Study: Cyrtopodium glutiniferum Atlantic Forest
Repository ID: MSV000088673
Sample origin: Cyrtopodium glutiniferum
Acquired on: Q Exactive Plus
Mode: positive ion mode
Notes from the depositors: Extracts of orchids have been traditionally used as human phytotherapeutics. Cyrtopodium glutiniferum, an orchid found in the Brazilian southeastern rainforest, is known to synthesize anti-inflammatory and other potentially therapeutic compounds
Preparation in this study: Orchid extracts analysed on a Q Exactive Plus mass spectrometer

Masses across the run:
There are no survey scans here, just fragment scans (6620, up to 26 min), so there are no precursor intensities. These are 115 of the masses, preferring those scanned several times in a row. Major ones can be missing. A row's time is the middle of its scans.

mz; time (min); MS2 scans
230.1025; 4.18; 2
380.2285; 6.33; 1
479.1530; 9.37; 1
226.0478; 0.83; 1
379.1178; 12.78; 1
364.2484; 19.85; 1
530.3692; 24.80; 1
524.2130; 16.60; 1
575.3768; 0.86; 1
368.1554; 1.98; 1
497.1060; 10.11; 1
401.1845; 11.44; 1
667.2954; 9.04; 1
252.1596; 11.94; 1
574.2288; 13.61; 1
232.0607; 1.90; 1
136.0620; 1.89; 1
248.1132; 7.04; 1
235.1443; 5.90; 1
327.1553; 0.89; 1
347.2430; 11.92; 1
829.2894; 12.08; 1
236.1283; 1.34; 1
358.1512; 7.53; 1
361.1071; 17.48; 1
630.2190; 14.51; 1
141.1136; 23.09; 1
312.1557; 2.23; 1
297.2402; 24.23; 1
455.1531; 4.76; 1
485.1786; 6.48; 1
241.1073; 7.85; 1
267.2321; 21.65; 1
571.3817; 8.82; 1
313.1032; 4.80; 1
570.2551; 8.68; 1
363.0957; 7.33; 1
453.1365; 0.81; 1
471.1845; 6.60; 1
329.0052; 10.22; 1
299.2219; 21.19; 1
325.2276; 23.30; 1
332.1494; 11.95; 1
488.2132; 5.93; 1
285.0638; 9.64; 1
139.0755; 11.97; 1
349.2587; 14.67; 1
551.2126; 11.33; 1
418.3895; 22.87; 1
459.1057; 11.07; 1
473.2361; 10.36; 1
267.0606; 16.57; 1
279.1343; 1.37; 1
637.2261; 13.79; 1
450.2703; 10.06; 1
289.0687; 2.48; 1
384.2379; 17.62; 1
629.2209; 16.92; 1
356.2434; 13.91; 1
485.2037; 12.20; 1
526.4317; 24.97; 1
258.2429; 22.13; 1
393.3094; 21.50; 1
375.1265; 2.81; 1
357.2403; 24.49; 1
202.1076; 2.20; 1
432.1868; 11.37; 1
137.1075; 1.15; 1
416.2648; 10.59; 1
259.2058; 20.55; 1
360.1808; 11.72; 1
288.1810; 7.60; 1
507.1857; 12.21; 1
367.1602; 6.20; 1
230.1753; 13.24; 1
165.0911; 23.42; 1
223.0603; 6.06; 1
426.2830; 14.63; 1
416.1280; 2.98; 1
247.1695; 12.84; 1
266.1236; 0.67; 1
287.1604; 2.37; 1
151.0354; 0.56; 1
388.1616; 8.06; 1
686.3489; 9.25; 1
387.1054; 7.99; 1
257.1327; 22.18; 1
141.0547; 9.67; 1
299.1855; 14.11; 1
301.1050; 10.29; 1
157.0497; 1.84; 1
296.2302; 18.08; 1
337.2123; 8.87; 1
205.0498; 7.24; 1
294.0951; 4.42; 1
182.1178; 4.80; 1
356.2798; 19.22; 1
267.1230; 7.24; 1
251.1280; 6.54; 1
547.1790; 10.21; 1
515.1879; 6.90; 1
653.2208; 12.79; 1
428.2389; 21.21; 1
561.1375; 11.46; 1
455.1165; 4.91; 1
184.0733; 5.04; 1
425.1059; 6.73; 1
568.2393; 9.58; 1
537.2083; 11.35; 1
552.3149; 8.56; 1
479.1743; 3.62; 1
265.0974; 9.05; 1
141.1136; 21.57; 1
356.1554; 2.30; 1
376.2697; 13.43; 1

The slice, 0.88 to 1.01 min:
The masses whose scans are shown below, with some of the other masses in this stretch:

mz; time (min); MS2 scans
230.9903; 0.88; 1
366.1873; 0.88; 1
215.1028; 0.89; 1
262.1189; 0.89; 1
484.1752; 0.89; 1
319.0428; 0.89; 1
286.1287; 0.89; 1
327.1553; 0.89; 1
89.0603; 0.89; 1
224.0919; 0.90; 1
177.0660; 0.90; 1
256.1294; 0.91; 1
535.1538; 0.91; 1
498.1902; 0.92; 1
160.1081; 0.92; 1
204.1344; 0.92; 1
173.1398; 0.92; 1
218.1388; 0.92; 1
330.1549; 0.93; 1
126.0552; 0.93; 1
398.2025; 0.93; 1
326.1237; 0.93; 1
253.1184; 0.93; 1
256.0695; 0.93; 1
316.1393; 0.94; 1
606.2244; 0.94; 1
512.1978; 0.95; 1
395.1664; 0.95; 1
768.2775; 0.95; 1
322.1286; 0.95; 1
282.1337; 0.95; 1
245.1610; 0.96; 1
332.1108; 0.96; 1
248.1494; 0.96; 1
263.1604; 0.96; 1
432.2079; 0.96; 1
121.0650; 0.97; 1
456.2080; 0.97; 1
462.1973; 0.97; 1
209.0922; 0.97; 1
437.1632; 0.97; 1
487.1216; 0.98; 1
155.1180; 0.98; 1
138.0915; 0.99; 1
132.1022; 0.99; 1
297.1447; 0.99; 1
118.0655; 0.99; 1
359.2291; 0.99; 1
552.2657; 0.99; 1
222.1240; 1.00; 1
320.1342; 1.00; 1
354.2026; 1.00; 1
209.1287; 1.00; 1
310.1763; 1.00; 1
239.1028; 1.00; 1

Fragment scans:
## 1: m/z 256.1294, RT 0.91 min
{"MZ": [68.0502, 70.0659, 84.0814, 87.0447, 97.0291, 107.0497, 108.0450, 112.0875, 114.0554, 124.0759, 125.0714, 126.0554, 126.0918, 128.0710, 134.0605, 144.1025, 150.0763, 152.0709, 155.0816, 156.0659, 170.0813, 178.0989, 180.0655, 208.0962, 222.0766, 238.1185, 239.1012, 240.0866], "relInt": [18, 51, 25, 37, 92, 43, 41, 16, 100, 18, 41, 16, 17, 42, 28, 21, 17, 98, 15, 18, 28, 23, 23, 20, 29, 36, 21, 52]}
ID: Likely formula C11H17N3O4 ([M+H]+, ion C11H18N3O4+). Estimated probability 0.79.
Annotated peaks:
  180.0655 C9H10NO3+ (C2H8N2O lost)
  178.0989 C9H12N3O+ (C2H6O3 lost)
  170.0813 C8H12NO3+ (C3H6N2O lost)
  156.0659 C7H10NO3+ (C4H8N2O lost)
  155.0816 C7H11N2O2+ (C4H7NO2 lost)
  152.0709 C8H10NO2+ (C3H8N2O2 lost)
  150.0763 C5H12NO4+ (C6H6N2 lost)
  144.1025 C7H14NO2+ (C4H4N2O2 lost)
  134.0605 C8H8NO+ (C3H10N2O3 lost)
  128.0710 C6H10NO2+ (C5H8N2O2 lost)
  126.0918 C7H12NO+ (C4H6N2O3 lost)
  126.0554 C6H8NO2+ (C5H10N2O2 lost)
  125.0714 C6H9N2O+ (C5H9NO3 lost)
  124.0759 C7H10NO+ (C4H8N2O3 lost)
  114.0554 C5H8NO2+ (C6H10N2O2 lost)
  112.0875 C5H10N3+ (C6H8O4 lost)
  108.0450 C6H6NO+ (C5H12N2O3 lost)
  107.0497 C7H7O+ (C4H11N3O3 lost)
  97.0291 C5H5O2+ (C6H13N3O2 lost)
  87.0447 C4H7O2+ (C7H11N3O2 lost)
  84.0814 C5H10N+ (C6H8N2O4 lost)
  70.0659 C4H8N+ (C7H10N2O4 lost)
  68.0502 C4H6N+ (C7H12N2O4 lost)

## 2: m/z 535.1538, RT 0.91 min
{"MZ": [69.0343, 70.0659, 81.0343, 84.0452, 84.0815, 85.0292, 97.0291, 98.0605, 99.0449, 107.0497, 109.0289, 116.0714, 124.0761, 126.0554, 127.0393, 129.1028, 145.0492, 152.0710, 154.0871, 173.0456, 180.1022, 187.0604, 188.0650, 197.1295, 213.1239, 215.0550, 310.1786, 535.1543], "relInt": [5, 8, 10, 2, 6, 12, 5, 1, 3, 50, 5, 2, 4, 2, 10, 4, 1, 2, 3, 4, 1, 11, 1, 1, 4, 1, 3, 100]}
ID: By mass alone: 173.0456 C7H9O5+, 154.0871 C8H12NO2+, 129.1028 C6H13N2O+, 127.0393 C6H7O3+, 124.0761 C7H10NO+, 109.0289 C6H5O2+, 107.0497 C7H7O+, 99.0449 C5H7O2+, 97.0291 C5H5O2+, 85.0292 C4H5O2+, 84.0815 C5H10N+, 81.0343 C5H5O+. Ranked ion formulas (unconfirmed): C28H27N2O7S+ 0.29. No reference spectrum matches.

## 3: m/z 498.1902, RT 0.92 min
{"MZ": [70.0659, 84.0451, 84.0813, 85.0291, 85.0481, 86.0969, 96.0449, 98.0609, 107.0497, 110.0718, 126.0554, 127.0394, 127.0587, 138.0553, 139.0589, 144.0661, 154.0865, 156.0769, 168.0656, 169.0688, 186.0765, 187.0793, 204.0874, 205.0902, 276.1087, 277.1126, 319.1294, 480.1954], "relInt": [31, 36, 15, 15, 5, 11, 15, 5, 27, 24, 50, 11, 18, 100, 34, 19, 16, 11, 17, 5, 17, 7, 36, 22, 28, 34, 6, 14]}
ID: By mass alone: 156.0769 C6H10N3O2+, 154.0865 C8H12NO2+, 144.0661 C6H10NO3+, 138.0553 C7H8NO2+, 127.0394 C6H7O3+, 126.0554 C6H8NO2+, 110.0718 C5H8N3+, 107.0497 C7H7O+, 98.0609 C5H8NO+, 96.0449 C5H6NO+, 86.0969 C5H12N+, 85.0291 C4H5O2+, 84.0813 C5H10N+, 84.0451 C4H6NO+, 70.0659 C4H8N+. Formula: undetermined. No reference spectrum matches.

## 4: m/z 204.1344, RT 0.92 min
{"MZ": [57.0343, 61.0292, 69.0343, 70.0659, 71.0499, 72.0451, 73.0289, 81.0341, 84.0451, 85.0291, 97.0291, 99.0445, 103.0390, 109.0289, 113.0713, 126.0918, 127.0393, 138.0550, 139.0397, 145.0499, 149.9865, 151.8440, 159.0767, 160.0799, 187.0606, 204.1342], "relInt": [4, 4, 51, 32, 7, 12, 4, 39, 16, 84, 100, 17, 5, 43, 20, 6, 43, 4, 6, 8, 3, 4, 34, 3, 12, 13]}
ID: Best ion formula, uncertain: C8H18N3O3+. Estimated probability 0.65.
Annotated peaks:
  204.1342 precursor
  159.0767 C6H11N2O3+ (C2H7N lost)
  126.0918 C7H12NO+ (CH6N2O2 lost)
  113.0713 C5H9N2O+ (C3H9NO2 lost)
  109.0289 C6H5O2+
  103.0390 C4H7O3+ (C4H11N3 lost)
  99.0445 C5H7O2+ (C3H11N3O lost)
  97.0291 C5H5O2+
  85.0291 C4H5O2+ (C4H13N3O lost)
  84.0451 C4H6NO+ (C4H12N2O2 lost)
  81.0341 C5H5O+
  73.0289 C3H5O2+ (C5H13N3O lost)
  72.0451 C3H6NO+ (C5H12N2O2 lost)
  71.0499 C4H7O+ (C4H11N3O2 lost)
  70.0659 C4H8N+ (C4H10N2O3 lost)
  69.0343 C4H5O+ (C4H13N3O2 lost)
  61.0292 C2H5O2+ (C6H13N3O lost)

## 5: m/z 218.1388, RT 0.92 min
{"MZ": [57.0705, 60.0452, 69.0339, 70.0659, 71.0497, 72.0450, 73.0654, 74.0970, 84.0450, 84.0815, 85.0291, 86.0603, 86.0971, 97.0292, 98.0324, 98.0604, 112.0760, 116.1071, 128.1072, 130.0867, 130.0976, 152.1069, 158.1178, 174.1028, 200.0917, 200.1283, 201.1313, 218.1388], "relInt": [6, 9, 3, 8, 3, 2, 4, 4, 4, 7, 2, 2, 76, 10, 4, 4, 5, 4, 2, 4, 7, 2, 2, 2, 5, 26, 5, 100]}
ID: The ion is C10H20NO4+. Estimated probability 0.99.
Annotated peaks:
  218.1388 precursor
  200.1283 C10H18NO3+ (H2O lost)
  130.0867 C6H12NO2+ (C4H8O2 lost)
  116.1071 C6H14NO+ (C4H6O3 lost)
  112.0760 C6H10NO+ (C4H10O3 lost)
  98.0604 C5H8NO+ (C5H12O3 lost)
  97.0292 C5H5O2+
  86.0971 C5H12N+ (C5H8O4 lost)
  84.0815 C5H10N+ (C5H10O4 lost)
  84.0450 C4H6NO+ (C6H14O3 lost)
  74.0970 C4H12N+ (C6H8O4 lost)
  73.0654 C4H9O+ (C6H11NO3 lost)
  71.0497 C4H7O+ (C6H13NO3 lost)
  70.0659 C4H8N+ (C6H12O4 lost)
  69.0339 C4H5O+ (C6H15NO3 lost)
  60.0452 C2H6NO+ (C8H14O3 lost)
  57.0705 C4H9+ (C6H11NO4 lost)

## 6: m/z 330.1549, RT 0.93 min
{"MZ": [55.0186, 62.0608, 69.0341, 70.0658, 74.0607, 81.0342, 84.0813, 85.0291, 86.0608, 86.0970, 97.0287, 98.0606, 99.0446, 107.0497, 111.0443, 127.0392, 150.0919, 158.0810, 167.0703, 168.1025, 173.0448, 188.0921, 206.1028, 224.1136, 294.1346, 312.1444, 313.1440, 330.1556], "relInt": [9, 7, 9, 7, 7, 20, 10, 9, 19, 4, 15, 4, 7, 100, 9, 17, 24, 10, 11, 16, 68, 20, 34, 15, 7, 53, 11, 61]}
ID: Likely formula C15H23NO7 ([M+H]+, ion C15H24NO7+). Estimated probability 0.97.
Annotated peaks:
  330.1556 precursor
  294.1346 C15H20NO5+ (2 H2O lost)
  224.1136 C8H18NO6+ (C7H6O lost)
  206.1028 C8H16NO5+ (C7H8O2 lost)
  188.0921 C8H14NO4+ (C7H10O3 lost)
  173.0448 C7H9O5+ (C8H15NO2 lost)
  168.1025 C9H14NO2+ (C6H10O5 lost)
  167.0703 C9H11O3+ (C6H13NO4 lost)
  158.0810 C7H12NO3+ (C8H12O4 lost)
  150.0919 C9H12NO+ (C6H12O6 lost)
  127.0392 C6H7O3+
  111.0443 C6H7O2+
  107.0497 C7H7O+
  99.0446 C5H7O2+
  97.0287 C5H5O2+
  86.0608 C4H8NO+
  85.0291 C4H5O2+
  84.0813 C5H10N+
  81.0342 C5H5O+
  74.0607 C3H8NO+
  70.0658 C4H8N+
  69.0341 C4H5O+
  62.0608 C2H8NO+
  55.0186 C3H3O+

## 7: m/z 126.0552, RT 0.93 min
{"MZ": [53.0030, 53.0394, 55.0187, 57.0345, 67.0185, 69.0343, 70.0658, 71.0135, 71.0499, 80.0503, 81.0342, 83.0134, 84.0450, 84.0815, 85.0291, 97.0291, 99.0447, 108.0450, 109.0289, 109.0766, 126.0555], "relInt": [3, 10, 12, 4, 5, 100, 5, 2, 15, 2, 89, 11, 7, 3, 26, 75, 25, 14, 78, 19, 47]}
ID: The ion is C6H8NO2+. Estimated probability 0.93.
Annotated peaks:
  126.0555 precursor
  109.0289 C6H5O2+ (NH3 lost)
  108.0450 C6H6NO+ (H2O lost)
  99.0447 C5H7O2+ (HCN lost)
  97.0291 C5H5O2+ (CH3N lost)
  85.0291 C4H5O2+ (C2H3N lost)
  84.0450 C4H6NO+ (C2H2O lost)
  83.0134 C4H3O2+ (C2H5N lost)
  81.0342 C5H5O+ (CH3NO lost)
  71.0499 C4H7O+ (C2HNO lost)
  70.0658 C4H8N+ (C2O2 lost)
  69.0343 C4H5O+ (C2H3NO lost)
  67.0185 C4H3O+ (C2H5NO lost)
  55.0187 C3H3O+ (C3H5NO lost)
  53.0394 C4H5+ (C2H3NO2 lost)

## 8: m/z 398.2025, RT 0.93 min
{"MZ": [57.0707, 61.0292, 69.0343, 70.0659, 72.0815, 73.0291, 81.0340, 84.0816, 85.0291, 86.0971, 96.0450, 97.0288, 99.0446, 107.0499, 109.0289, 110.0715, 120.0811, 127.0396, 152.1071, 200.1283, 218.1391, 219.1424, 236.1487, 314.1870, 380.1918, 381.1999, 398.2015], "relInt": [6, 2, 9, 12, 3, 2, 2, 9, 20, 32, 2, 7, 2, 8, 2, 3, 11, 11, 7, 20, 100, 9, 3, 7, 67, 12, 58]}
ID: Likely formula C16H31NO10 ([M+H]+, ion C16H32NO10+). Estimated probability 0.97. Class: Organooxygen compounds.
Annotated peaks:
  398.2015 precursor
  218.1391 C10H20NO4+ (C6H12O6 lost)
  200.1283 C10H18NO3+ (C6H14O7 lost)
  152.1071 C9H14NO+
  127.0396 C6H7O3+
  120.0811 C8H10N+
  107.0499 C7H7O+
  97.0288 C5H5O2+
  86.0971 C5H12N+
  85.0291 C4H5O2+
  84.0816 C5H10N+
  70.0659 C4H8N+
  69.0343 C4H5O+
  57.0707 C4H9+

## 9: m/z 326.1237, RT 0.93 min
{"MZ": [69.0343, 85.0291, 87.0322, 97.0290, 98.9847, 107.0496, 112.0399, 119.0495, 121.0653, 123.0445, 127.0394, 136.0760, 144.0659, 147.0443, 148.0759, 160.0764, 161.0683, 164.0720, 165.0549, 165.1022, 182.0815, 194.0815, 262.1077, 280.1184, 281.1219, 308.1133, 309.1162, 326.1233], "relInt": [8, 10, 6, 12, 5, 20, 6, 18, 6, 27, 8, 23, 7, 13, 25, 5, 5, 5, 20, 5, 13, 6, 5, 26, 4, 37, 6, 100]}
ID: The ion is C15H20NO7+. Estimated probability 1.00. Class: Carboxylic acids and derivatives.
Annotated peaks:
  326.1233 precursor
  308.1133 C15H18NO6+ (H2O lost)
  280.1184 C14H18NO5+ (CH2O2 lost)
  262.1077 C14H16NO4+ (CH2O2 + H2O lost)
  194.0815 C10H12NO3+ (C5H8O4 lost)
  182.0815 C9H12NO3+ (C6H8O4 lost)
  165.0549 C9H9O3+ (C6H11NO4 lost)
  164.0720 C9H10NO2+ (C6H10O5 lost)
  160.0764 C10H10NO+ (C5H10O6 lost)
  148.0759 C9H10NO+ (C6H10O6 lost)
  147.0443 C9H7O2+ (C6H13NO5 lost)
  144.0659 C6H10NO3+ (C9H10O4 lost)
  136.0760 C8H10NO+ (C7H10O6 lost)
  127.0394 C6H7O3+ (C9H13NO4 lost)
  123.0445 C7H7O2+
  121.0653 C8H9O+
  119.0495 C8H7O+
  112.0399 C5H6NO2+
  107.0496 C7H7O+
  97.0290 C5H5O2+
  85.0291 C4H5O2+
  69.0343 C4H5O+

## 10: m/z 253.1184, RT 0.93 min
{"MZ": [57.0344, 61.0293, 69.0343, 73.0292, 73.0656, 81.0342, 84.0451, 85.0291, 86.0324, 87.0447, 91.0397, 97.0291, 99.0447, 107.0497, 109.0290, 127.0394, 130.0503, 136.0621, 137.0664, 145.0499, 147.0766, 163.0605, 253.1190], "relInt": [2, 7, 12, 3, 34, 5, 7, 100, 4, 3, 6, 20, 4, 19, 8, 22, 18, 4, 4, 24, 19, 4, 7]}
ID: Level 4: C12H17N2O4+.
Annotated peaks:
  253.1190 precursor
  147.0766 C5H11N2O3+ (C7H6O lost)
  145.0499 C6H9O4+ (C6H8N2 lost)
  130.0503 C5H8NO3+ (C7H9NO lost)
  127.0394 C6H7O3+ (C6H10N2O lost)
  109.0290 C6H5O2+ (C6H12N2O2 lost)
  107.0497 C7H7O+ (C5H10N2O3 lost)
  99.0447 C5H7O2+ (C7H10N2O2 lost)
  97.0291 C5H5O2+ (C7H12N2O2 lost)
  91.0397 C3H7O3+ (C9H10N2O lost)
  85.0291 C4H5O2+ (C8H12N2O2 lost)
  84.0451 C4H6NO+ (C8H11NO3 lost)
  81.0342 C5H5O+ (C7H12N2O3 lost)
  73.0656 C4H9O+ (C8H8N2O3 lost)
  69.0343 C4H5O+ (C8H12N2O3 lost)
  61.0293 C2H5O2+ (C10H12N2O2 lost)

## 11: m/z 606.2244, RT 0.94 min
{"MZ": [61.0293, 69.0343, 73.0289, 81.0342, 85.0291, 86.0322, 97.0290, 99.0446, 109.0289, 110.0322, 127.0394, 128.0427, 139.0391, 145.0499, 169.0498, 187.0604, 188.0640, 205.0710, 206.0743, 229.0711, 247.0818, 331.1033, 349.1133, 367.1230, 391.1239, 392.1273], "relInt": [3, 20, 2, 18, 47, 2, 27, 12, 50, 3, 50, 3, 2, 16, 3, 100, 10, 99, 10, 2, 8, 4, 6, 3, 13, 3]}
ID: Likely formula C22H36O18 ([M+NH4]+, ion C22H40NO18+). Estimated probability 0.99. Class: Organooxygen compounds.
Annotated peaks:
  331.1033 C14H19O9+
  247.0818 C10H15O7+
  205.0710 C8H13O6+
  187.0604 C8H11O5+
  145.0499 C6H9O4+
  127.0394 C6H7O3+
  109.0289 C6H5O2+
  99.0446 C5H7O2+
  97.0290 C5H5O2+
  85.0291 C4H5O2+
  81.0342 C5H5O+
  69.0343 C4H5O+

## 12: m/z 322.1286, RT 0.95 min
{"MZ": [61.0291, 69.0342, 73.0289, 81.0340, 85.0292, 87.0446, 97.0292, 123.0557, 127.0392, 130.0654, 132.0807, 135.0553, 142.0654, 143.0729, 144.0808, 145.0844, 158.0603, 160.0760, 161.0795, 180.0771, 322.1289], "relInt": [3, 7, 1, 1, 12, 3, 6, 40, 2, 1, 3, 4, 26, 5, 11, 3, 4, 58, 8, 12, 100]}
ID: Likely formula C16H19NO6 ([M+H]+, ion C16H20NO6+). Estimated probability 0.84.
Annotated peaks:
  322.1289 precursor
  160.0760 C10H10NO+ (C6H10O5 lost)
  158.0603 C10H8NO+ (C6H12O5 lost)
  144.0808 C10H10N+ (C6H10O6 lost)
  142.0654 C10H8N+ (C6H12O6 lost)
  132.0807 C9H10N+ (C7H10O6 lost)
  97.0292 C5H5O2+
  87.0446 C4H7O2+
  85.0292 C4H5O2+
  69.0342 C4H5O+
  61.0291 C2H5O2+

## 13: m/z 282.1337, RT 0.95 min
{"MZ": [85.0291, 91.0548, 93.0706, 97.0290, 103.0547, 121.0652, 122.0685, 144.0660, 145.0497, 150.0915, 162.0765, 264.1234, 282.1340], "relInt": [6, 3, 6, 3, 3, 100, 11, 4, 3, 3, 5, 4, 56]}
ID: The ion is C14H20NO5+. Estimated probability 1.00.
Annotated peaks:
  282.1340 precursor
  264.1234 C14H18NO4+ (H2O lost)
  162.0765 C6H12NO4+ (C8H8O lost)
  144.0660 C6H10NO3+ (C8H10O2 lost)
  121.0652 C8H9O+ (C6H11NO4 lost)
  93.0706 C7H9+ (C7H11NO5 lost)
  85.0291 C4H5O2+ (C10H15NO3 lost)

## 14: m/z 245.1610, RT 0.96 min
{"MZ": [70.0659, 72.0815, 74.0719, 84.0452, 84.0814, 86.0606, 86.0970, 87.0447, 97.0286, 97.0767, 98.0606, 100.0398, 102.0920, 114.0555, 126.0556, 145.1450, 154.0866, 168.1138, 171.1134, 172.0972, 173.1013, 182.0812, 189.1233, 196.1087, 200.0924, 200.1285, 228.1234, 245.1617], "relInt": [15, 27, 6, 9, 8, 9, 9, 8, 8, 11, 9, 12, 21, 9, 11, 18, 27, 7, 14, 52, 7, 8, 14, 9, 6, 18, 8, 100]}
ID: Likely formula C10H20N4O3 ([M+H]+, ion C10H21N4O3+). Estimated probability 0.90.
Annotated peaks:
  245.1617 precursor
  196.1087 C9H14N3O2+
  189.1233 C8H17N2O3+ (C2H4N2 lost)
  172.0972 C8H14NO3+ (C2H7N3 lost)
  171.1134 C8H15N2O2+ (C2H6N2O lost)
  168.1138 C8H14N3O+ (C2H7NO2 lost)
  154.0866 C8H12NO2+ (C2H9N3O lost)
  145.1450 C6H17N4+ (C4H4O3 lost)
  126.0556 C6H8NO2+ (C4H13N3O lost)
  114.0555 C5H8NO2+ (C5H13N3O lost)
  102.0920 C5H12NO+ (C5H9N3O2 lost)
  100.0398 C4H6NO2+ (C6H15N3O lost)
  98.0606 C5H8NO+ (C5H13N3O2 lost)
  97.0767 C5H9N2+ (C5H12N2O3 lost)
  97.0286 C5H5O2+ (C5H16N4O lost)
  87.0447 C4H7O2+ (C6H14N4O lost)
  86.0970 C5H12N+ (C5H9N3O3 lost)
  86.0606 C4H8NO+ (C6H13N3O2 lost)
  84.0814 C5H10N+ (C5H11N3O3 lost)
  84.0452 C4H6NO+ (C6H15N3O2 lost)
  72.0815 C4H10N+ (C6H11N3O3 lost)
  70.0659 C4H8N+ (C6H13N3O3 lost)

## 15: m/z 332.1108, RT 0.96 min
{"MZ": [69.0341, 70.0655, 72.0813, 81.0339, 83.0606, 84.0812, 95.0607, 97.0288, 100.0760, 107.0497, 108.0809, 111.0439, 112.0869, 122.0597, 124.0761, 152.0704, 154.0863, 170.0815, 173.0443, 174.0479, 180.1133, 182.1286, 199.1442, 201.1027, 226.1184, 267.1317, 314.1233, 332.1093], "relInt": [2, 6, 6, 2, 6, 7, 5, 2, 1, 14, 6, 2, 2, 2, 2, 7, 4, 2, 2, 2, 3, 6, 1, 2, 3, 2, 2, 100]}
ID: By mass alone: 170.0815 C8H12NO3+, 124.0761 C7H10NO+, 108.0809 C7H10N+, 107.0497 C7H7O+, 100.0760 C5H10NO+, 97.0288 C5H5O2+, 95.0607 C5H7N2+, 84.0812 C5H10N+, 83.0606 C4H7N2+, 81.0339 C5H5O+, 72.0813 C4H10N+, 70.0655 C4H8N+, 69.0341 C4H5O+. Formula: undetermined. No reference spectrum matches.

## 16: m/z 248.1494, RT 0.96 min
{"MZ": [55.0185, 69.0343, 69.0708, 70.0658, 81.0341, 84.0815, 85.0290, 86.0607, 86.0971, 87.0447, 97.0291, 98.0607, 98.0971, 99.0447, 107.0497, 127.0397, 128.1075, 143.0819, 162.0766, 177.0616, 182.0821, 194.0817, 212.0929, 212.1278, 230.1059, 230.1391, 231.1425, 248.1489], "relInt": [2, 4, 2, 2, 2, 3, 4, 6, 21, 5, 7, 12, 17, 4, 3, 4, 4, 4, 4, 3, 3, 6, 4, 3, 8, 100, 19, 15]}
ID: Likely formula C11H21NO5 ([M+H]+, ion C11H22NO5+). Estimated probability 0.92.
Structure candidates for C11H21NO5 [M+H]+, most likely first:
  OCC1OC(O)(CN2CCCCC2)C(O)C1O: 12%
  2-(hydroxymethyl)-6-piperidin-1-yloxane-3,4,5-triol, OCC1OC(N2CCCCC2)C(O)C(O)C1O: 5%
  other: 83%
Annotated peaks:
  248.1489 precursor
  230.1391 C11H20NO4+ (H2O lost)
  98.0971 C6H12N+ (C5H10O5 lost)
  98.0607 C5H8NO+ (C6H14O4 lost)
  97.0291 C5H5O2+
  87.0447 C4H7O2+ (C7H15NO3 lost)
  86.0971 C5H12N+ (C6H10O5 lost)
  86.0607 C4H8NO+ (C7H14O4 lost)

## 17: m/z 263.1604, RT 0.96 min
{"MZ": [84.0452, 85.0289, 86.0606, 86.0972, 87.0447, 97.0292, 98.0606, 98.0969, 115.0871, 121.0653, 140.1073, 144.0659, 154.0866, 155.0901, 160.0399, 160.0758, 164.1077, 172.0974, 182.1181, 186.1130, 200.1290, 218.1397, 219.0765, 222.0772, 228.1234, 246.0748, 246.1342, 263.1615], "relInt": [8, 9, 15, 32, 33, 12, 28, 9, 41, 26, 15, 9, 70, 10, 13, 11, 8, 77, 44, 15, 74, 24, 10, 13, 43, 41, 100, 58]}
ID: The ion is C11H23N2O5+. Estimated probability 0.98.
Annotated peaks:
  263.1615 precursor
  246.1342 C11H20NO5+ (NH3 lost)
  228.1234 C11H18NO4+ (H2O + NH3 lost)
  218.1397 C10H20NO4+ (CH3NO lost)
  200.1290 C10H18NO3+ (CH5NO2 lost)
  186.1130 C9H16NO3+ (C2H7NO2 lost)
  182.1181 C10H16NO2+
  172.0974 C8H14NO3+ (C3H9NO2 lost)
  164.1077 C10H14NO+
  160.0758 C10H10NO+
  154.0866 C8H12NO2+
  144.0659 C6H10NO3+ (C5H13NO2 lost)
  140.1073 C8H14NO+ (C3H9NO4 lost)
  121.0653 C8H9O+
  115.0871 C5H11N2O+ (C6H12O4 lost)
  98.0969 C6H12N+ (C5H11NO5 lost)
  98.0606 C5H8NO+ (C6H15NO4 lost)
  97.0292 C5H5O2+
  87.0447 C4H7O2+ (C7H16N2O3 lost)
  86.0972 C5H12N+ (C6H11NO5 lost)
  86.0606 C4H8NO+ (C7H15NO4 lost)
  85.0289 C4H5O2+ (C7H18N2O3 lost)
  84.0452 C4H6NO+ (C7H17NO4 lost)

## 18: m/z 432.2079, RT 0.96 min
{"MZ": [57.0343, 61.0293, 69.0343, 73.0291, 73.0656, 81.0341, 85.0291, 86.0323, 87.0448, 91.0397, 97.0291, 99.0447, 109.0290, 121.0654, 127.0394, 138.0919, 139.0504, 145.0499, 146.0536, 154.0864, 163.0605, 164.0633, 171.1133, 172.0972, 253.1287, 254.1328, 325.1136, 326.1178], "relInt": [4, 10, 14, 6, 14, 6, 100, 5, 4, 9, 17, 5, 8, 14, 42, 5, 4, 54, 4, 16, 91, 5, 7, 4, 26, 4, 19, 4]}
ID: Likely formula C16H30O12 ([M+NH4]+, ion C16H34NO12+). Estimated probability 0.99.
Annotated peaks:
  253.1287 C10H21O7+ (C6H13NO5 lost)
  172.0972 C8H14NO3+
  163.0605 C6H11O5+
  154.0864 C8H12NO2+
  145.0499 C6H9O4+
  127.0394 C6H7O3+
  121.0654 C8H9O+
  109.0290 C6H5O2+
  99.0447 C5H7O2+
  97.0291 C5H5O2+
  91.0397 C3H7O3+
  87.0448 C4H7O2+
  85.0291 C4H5O2+
  81.0341 C5H5O+
  73.0656 C4H9O+
  73.0291 C3H5O2+
  69.0343 C4H5O+
  61.0293 C2H5O2+

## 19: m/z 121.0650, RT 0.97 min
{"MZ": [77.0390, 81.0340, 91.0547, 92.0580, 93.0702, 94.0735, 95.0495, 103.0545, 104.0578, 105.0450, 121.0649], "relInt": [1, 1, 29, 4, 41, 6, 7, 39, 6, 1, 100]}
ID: The ion is C8H9O+. Estimated probability 1.00.
Annotated peaks:
  121.0649 precursor
  103.0545 C8H7+ (H2O lost)
  95.0495 C6H7O+ (C2H2 lost)
  93.0702 C7H9+ (CO lost)
  91.0547 C7H7+ (CH2O lost)

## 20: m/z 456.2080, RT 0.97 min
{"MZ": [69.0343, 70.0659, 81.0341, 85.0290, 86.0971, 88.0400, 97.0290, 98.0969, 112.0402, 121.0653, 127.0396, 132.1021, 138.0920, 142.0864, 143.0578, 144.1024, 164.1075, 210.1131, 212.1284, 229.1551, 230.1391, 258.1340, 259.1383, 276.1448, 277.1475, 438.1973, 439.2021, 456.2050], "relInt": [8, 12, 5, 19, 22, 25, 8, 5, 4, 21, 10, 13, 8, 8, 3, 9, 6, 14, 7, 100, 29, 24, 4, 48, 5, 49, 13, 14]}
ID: Likely formula C18H33NO12 ([M+H]+, ion C18H34NO12+). A better scan would help confirm this. Estimated probability 0.88.
Annotated peaks:
  456.2050 precursor
  276.1448 C12H22NO6+ (C6H12O6 lost)
  258.1340 C12H20NO5+ (C6H14O7 lost)
  230.1391 C11H20NO4+
  212.1284 C11H18NO3+
  210.1131 C11H16NO3+
  164.1075 C10H14NO+
  144.1024 C7H14NO2+
  142.0864 C7H12NO2+
  138.0920 C8H12NO+
  132.1021 C6H14NO2+
  127.0396 C6H7O3+
  121.0653 C8H9O+
  98.0969 C6H12N+
  97.0290 C5H5O2+
  88.0400 C3H6NO2+
  86.0971 C5H12N+
  85.0290 C4H5O2+
  81.0341 C5H5O+
  70.0659 C4H8N+
  69.0343 C4H5O+

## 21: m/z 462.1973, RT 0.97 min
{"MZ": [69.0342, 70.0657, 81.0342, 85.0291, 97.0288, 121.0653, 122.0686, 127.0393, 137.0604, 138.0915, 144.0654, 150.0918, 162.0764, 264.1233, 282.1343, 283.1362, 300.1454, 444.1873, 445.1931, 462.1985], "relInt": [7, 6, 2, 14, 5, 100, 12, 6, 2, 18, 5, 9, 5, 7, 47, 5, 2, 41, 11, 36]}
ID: The ion is C20H32NO11+. Estimated probability 1.00.
Annotated peaks:
  462.1985 precursor
  444.1873 C20H30NO10+ (H2O lost)
  282.1343 C14H20NO5+ (C6H12O6 lost)
  264.1233 C14H18NO4+ (C6H14O7 lost)
  162.0764 C6H12NO4+
  150.0918 C9H12NO+
  144.0654 C6H10NO3+
  138.0915 C8H12NO+
  127.0393 C6H7O3+
  121.0653 C8H9O+
  97.0288 C5H5O2+
  85.0291 C4H5O2+
  70.0657 C4H8N+
  69.0342 C4H5O+

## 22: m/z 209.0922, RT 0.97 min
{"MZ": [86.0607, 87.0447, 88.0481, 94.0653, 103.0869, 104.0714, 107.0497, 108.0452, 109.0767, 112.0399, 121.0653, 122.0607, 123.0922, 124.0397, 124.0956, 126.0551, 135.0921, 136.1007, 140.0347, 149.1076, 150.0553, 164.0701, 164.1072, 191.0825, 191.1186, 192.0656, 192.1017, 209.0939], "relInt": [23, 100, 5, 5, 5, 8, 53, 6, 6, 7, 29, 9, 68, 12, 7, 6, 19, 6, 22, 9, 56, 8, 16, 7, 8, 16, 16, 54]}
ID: Likely formula C10H12N2O3 ([M+H]+, ion C10H13N2O3+). Estimated probability 0.84.
Annotated peaks:
  209.0939 precursor
  192.0656 C10H10NO3+ (NH3 lost)
  191.0825 C10H11N2O2+ (H2O lost)
  150.0553 C8H8NO2+ (C2H5NO lost)
  140.0347 C6H6NO3+ (C4H7N lost)
  135.0921 C8H11N2+ (C2H2O3 lost)
  126.0551 C6H8NO2+ (C4H5NO lost)
  124.0397 C6H6NO2+ (C4H7NO lost)
  123.0922 C7H11N2+ (C3H2O3 lost)
  122.0607 C7H8NO+ (C3H5NO2 lost)
  121.0653 C8H9O+ (C2H4N2O2 lost)
  112.0399 C5H6NO2+ (C5H7NO lost)
  109.0767 C6H9N2+ (C4H4O3 lost)
  108.0452 C6H6NO+ (C4H7NO2 lost)
  107.0497 C7H7O+ (C3H6N2O2 lost)
  104.0714 C4H10NO2+ (C6H3NO lost)
  94.0653 C6H8N+ (C4H5NO3 lost)
  87.0447 C4H7O2+ (C6H6N2O lost)
  86.0607 C4H8NO+ (C6H5NO2 lost)

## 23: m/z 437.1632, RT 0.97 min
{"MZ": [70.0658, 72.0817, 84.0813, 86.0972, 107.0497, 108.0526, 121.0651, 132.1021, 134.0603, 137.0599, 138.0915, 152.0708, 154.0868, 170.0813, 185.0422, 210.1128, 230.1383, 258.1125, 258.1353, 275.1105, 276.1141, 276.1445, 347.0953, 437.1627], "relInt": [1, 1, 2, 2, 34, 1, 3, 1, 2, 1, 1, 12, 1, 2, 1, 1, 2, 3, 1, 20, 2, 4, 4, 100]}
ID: Comes out with scan 18, and the two masses fit one molecule, C16H30O12, as [M+NH4]+ there and [M+Na]+ here. That would make the ion C16H30NaO12+.
Annotated peaks:
  437.1627 precursor
  347.0953 C12H20NaO10+ (C4H10O2 lost)
  275.1105 C10H20NaO7+ (C6H10O5 lost)
  121.0651 C8H9O+
  107.0497 C7H7O+

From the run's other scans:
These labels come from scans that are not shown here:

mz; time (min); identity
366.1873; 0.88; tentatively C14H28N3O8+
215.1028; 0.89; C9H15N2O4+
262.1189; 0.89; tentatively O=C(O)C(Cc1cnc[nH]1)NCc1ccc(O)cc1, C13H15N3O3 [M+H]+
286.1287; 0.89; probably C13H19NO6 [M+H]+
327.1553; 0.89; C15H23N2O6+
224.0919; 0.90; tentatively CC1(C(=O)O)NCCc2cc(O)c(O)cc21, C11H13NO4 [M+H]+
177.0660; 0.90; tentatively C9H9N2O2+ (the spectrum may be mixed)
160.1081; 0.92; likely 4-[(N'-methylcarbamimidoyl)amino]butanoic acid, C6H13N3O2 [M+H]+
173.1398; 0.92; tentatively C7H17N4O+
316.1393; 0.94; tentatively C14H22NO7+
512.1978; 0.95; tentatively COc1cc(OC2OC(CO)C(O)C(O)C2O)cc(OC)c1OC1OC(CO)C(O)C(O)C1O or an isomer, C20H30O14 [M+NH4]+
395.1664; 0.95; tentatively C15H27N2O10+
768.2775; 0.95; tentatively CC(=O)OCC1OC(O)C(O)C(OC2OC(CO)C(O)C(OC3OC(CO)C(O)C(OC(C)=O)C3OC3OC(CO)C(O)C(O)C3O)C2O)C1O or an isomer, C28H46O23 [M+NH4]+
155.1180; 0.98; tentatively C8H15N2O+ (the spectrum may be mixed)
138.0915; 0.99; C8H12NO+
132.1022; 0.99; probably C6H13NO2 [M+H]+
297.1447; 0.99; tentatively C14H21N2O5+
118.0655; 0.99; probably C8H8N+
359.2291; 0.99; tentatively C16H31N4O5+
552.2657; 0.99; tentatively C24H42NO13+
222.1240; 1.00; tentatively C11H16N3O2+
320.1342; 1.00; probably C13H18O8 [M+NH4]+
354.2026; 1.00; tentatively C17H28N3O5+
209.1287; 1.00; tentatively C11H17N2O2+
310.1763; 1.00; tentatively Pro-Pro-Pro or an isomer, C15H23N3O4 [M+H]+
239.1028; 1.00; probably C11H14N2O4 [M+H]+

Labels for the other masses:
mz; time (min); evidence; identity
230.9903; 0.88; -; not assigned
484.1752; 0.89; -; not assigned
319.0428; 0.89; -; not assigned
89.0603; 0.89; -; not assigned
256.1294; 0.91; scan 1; probably C11H17N3O4 [M+H]+
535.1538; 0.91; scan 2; not assigned
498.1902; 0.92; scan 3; not assigned
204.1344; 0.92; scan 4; tentatively C8H18N3O3+
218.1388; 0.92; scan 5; C10H20NO4+
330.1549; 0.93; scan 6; probably C15H23NO7 [M+H]+
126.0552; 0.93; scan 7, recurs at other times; C6H8NO2+ (perhaps background, or a peak's tail)
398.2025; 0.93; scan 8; probably C16H31NO10 [M+H]+
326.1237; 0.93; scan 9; C15H20NO7+
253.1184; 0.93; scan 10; C12H17N2O4+
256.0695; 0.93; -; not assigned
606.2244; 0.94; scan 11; probably C22H36O18 [M+NH4]+
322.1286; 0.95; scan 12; probably C16H19NO6 [M+H]+
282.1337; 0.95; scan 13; C14H20NO5+
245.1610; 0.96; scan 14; probably C10H20N4O3 [M+H]+
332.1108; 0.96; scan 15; not assigned
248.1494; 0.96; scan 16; probably C11H21NO5 [M+H]+
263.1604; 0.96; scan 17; C11H23N2O5+
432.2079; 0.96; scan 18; probably C16H30O12 [M+NH4]+
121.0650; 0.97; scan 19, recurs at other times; C8H9O+ (perhaps background, or a peak's tail)
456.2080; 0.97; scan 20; probably C18H33NO12 [M+H]+
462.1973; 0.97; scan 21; C20H32NO11+
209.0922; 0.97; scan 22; probably C10H12N2O3 [M+H]+
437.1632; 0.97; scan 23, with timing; probably [M+Na]+ of the molecule that gives 432.2079 (C16H30O12)
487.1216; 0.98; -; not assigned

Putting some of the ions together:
- At 0.96 min, 2 masses probably come from one molecule, C16H30O12: 432.2079 [M+NH4]+ and 437.1632 [M+Na]+.